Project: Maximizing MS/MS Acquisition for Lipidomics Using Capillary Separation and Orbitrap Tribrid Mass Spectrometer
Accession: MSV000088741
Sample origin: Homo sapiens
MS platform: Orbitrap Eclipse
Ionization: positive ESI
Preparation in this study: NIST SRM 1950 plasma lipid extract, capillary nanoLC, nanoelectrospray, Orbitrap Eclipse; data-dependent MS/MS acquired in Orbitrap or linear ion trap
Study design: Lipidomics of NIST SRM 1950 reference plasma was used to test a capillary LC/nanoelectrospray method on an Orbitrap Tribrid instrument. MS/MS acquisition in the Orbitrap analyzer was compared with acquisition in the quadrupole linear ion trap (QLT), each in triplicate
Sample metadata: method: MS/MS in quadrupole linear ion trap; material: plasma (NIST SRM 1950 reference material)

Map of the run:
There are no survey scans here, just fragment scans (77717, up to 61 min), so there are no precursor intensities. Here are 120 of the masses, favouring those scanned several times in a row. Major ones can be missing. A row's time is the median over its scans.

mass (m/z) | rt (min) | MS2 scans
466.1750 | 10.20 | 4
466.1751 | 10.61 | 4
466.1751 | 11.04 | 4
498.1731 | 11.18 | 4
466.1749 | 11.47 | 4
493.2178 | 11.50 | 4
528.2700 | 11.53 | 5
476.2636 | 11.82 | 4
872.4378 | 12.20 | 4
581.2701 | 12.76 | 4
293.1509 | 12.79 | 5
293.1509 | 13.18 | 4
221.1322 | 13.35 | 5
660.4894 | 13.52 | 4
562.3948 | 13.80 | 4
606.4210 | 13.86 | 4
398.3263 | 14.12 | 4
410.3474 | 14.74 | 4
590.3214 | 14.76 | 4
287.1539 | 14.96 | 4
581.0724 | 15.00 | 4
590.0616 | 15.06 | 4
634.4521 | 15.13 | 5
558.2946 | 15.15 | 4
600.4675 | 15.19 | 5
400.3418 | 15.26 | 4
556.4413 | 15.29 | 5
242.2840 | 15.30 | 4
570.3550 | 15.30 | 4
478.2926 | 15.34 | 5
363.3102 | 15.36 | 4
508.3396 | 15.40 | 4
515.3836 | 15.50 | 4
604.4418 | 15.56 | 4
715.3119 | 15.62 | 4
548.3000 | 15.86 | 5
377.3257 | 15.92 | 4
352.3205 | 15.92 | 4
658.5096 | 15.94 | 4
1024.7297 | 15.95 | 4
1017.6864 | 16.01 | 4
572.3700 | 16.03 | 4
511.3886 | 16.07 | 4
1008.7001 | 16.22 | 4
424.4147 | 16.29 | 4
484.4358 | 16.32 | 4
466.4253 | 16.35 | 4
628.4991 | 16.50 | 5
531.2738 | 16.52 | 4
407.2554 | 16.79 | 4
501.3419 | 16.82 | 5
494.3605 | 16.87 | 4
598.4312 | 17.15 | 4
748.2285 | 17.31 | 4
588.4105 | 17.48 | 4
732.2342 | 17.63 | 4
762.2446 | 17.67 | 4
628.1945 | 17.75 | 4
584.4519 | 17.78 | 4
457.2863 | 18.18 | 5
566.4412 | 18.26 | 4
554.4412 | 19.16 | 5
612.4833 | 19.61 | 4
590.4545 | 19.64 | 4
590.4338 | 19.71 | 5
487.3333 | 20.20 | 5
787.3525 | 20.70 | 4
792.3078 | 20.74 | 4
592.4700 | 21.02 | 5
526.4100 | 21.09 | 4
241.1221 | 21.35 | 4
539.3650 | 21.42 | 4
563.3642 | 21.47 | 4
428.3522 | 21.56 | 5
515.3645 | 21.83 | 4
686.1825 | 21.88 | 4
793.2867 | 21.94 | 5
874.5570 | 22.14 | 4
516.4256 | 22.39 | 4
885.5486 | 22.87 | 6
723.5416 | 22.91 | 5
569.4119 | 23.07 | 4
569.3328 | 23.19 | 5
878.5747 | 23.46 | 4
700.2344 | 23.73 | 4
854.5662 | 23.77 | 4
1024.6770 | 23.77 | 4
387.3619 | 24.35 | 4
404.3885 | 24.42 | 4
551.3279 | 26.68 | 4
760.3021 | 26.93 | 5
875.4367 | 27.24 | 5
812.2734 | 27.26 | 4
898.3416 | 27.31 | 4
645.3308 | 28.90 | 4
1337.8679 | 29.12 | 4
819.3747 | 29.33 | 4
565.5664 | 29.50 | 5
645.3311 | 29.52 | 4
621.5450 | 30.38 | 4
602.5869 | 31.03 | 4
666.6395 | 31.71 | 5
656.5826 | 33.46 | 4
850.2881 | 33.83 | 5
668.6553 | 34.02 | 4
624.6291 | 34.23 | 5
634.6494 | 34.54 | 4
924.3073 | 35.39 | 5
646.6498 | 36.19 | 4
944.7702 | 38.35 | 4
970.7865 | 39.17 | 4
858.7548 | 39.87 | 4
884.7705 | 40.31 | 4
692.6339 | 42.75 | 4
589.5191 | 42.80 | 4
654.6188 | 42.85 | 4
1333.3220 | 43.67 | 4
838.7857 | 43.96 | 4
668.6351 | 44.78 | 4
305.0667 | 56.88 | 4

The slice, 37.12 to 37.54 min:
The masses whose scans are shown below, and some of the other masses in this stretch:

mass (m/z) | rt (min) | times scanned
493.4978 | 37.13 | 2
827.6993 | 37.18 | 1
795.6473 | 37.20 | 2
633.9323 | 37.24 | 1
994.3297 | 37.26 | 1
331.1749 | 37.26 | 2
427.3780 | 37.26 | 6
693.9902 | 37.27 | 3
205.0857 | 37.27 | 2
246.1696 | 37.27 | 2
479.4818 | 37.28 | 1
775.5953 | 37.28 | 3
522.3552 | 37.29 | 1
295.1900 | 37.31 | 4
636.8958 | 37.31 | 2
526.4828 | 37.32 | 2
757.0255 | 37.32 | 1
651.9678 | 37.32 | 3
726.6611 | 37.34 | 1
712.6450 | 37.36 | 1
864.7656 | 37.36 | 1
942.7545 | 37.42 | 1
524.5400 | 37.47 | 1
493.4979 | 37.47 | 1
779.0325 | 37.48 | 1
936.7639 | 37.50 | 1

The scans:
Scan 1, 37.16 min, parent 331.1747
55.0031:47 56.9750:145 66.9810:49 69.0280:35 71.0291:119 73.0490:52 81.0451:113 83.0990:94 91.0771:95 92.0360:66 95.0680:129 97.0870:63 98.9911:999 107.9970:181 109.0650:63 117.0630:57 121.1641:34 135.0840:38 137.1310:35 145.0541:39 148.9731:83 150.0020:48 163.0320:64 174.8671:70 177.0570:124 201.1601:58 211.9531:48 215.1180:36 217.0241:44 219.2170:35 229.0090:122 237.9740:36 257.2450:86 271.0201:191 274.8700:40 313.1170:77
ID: Unassigned.

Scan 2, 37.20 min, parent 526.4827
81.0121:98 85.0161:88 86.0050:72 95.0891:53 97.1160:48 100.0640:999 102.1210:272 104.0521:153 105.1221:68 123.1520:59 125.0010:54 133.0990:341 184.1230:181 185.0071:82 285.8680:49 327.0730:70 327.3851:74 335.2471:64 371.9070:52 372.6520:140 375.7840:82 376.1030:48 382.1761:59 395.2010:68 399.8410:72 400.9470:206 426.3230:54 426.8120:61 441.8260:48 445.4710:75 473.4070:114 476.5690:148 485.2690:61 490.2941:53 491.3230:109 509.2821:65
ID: Ion formula probably C32H64NO4+. Some main peaks are unassigned, so the spectrum may be mixed.

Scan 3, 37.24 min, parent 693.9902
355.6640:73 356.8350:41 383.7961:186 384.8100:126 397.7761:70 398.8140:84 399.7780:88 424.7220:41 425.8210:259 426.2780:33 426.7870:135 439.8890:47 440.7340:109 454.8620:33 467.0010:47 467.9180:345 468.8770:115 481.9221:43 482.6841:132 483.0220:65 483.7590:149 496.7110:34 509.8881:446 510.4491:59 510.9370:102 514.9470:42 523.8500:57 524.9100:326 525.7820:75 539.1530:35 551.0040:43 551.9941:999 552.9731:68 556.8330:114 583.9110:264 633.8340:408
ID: Likely inorganic or metal-containing ion.

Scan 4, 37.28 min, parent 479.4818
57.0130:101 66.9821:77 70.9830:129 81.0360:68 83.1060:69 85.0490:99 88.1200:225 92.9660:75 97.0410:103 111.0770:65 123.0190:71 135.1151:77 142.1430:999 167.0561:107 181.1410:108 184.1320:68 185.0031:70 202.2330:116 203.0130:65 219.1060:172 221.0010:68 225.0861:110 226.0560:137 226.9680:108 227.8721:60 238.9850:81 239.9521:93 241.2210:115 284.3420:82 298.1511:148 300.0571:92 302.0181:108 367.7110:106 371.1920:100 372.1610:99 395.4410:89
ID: Unknown.

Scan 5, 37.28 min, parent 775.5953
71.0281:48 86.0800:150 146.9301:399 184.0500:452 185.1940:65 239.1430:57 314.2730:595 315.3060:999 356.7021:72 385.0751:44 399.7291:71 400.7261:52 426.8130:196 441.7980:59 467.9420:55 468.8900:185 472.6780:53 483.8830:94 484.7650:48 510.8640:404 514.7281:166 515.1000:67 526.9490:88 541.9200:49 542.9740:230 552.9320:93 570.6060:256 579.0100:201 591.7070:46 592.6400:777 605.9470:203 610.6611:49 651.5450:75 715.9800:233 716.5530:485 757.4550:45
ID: Ion formula probably C42H84N2O8P+.

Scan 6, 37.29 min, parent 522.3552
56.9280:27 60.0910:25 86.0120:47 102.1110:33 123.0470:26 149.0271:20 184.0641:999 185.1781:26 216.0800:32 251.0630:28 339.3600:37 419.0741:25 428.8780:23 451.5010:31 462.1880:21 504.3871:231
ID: Ion formula probably C26H53NO7P+.

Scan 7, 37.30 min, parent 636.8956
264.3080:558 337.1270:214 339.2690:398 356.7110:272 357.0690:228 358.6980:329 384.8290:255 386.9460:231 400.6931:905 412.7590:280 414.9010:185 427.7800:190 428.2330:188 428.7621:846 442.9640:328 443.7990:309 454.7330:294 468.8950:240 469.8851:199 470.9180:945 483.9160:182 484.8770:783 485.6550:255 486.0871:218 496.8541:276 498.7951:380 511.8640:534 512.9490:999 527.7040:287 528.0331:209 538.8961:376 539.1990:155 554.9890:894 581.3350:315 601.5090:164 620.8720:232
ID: Likely inorganic or metal-containing ion.

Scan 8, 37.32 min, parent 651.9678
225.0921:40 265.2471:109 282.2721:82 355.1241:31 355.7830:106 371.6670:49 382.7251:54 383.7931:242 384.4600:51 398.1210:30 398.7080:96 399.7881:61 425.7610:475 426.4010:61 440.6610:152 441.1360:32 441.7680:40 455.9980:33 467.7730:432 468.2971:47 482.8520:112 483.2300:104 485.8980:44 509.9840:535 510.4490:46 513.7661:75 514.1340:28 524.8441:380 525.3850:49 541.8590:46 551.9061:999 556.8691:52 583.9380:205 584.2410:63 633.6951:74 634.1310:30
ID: Likely inorganic or metal-containing ion.

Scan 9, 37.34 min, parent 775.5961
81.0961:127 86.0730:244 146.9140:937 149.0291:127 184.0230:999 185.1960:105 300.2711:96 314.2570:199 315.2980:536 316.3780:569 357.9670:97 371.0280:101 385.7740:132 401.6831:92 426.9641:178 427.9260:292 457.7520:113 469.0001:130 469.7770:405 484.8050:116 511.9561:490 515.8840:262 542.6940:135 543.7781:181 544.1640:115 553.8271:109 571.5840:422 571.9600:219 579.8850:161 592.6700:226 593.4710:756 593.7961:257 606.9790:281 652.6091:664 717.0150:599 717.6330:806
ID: Likely the lipid PC 34:2 (C42H80NO8P, [M+NH4]+). Some main peaks are unassigned, so the spectrum may be mixed.

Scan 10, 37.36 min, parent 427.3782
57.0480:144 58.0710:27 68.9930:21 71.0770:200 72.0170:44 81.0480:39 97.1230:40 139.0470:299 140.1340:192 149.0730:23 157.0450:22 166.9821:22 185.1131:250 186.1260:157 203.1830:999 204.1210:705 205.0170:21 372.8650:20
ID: Composition C26H51O4+; not identified further. A better scan would help confirm this. Some main peaks are unassigned, so the spectrum may be mixed.

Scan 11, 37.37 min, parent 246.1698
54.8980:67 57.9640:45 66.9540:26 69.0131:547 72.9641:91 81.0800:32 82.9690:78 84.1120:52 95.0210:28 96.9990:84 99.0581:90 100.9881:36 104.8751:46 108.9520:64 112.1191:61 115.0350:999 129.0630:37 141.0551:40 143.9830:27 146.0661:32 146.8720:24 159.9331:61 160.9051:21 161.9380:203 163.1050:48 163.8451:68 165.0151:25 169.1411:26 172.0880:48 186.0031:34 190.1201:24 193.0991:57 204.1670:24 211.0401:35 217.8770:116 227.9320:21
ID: Ion formula probably C12H24NO4+. Some main peaks are unassigned, so the spectrum may be mixed.

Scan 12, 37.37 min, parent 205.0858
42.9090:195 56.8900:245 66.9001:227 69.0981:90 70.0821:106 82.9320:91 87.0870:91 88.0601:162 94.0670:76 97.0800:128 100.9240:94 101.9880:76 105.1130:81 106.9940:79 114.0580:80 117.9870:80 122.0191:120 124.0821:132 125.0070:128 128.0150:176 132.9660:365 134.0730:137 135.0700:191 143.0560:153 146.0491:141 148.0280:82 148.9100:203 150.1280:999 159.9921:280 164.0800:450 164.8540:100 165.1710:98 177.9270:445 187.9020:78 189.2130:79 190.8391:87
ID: Unassigned.

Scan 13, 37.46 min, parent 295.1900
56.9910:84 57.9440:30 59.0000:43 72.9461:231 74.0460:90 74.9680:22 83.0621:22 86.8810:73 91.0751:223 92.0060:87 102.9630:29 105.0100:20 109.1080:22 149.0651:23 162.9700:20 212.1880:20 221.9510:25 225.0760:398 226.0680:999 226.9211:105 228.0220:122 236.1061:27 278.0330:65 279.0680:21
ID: Likely siloxane background ion. A better scan would help confirm this.

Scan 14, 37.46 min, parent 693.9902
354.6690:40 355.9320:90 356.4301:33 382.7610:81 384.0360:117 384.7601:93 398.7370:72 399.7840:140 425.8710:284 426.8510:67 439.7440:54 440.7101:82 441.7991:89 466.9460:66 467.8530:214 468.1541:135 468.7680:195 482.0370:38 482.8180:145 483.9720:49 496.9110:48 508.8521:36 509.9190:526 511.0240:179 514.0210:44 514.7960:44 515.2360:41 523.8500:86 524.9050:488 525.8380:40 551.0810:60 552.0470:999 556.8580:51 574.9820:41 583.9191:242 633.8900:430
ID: Likely inorganic or metal-containing ion.

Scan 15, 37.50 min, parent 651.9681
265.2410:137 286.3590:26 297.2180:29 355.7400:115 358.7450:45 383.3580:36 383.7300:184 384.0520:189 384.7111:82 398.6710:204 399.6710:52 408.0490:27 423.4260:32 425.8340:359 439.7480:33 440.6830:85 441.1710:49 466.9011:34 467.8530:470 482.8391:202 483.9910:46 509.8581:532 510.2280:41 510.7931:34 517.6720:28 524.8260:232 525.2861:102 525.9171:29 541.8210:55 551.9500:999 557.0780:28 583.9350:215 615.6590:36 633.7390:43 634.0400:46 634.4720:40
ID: Likely inorganic or metal-containing ion.

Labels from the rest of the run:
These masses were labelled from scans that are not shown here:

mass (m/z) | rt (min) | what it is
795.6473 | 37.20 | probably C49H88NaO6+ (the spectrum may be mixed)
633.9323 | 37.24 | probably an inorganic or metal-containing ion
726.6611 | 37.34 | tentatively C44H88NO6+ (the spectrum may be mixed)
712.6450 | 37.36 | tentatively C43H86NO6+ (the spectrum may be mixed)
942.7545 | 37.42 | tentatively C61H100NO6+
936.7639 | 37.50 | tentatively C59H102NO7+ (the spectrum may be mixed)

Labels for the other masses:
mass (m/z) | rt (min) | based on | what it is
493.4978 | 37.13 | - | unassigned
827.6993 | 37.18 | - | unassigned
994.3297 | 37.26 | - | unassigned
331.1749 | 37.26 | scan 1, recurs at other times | unassigned (perhaps background, or a peak's tail)
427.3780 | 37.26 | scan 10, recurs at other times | probably C26H51O4+ (the spectrum may be mixed) (perhaps background, or a peak's tail)
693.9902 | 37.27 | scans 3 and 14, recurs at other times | probably an inorganic or metal-containing ion (perhaps background, or a peak's tail)
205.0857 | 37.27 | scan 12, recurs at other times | unassigned (perhaps background, or a peak's tail)
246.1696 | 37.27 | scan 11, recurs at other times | tentatively C12H24NO4+ (the spectrum may be mixed) (perhaps background, or a peak's tail)
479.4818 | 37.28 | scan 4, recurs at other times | unassigned (perhaps background, or a peak's tail)
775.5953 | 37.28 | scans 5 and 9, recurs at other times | likely PC 34:2, C42H80NO8P [M+NH4]+ (the spectrum may be mixed) (perhaps background, or a peak's tail)
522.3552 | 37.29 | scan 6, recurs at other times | tentatively C26H53NO7P+ (perhaps background, or a peak's tail)
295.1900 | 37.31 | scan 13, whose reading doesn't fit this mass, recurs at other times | unassigned (perhaps background, or a peak's tail)
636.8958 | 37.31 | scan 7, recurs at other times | probably an inorganic or metal-containing ion (perhaps background, or a peak's tail)
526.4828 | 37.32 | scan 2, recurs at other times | tentatively C32H64NO4+ (the spectrum may be mixed) (perhaps background, or a peak's tail)
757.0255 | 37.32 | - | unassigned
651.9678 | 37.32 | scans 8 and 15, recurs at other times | probably an inorganic or metal-containing ion (perhaps background, or a peak's tail)
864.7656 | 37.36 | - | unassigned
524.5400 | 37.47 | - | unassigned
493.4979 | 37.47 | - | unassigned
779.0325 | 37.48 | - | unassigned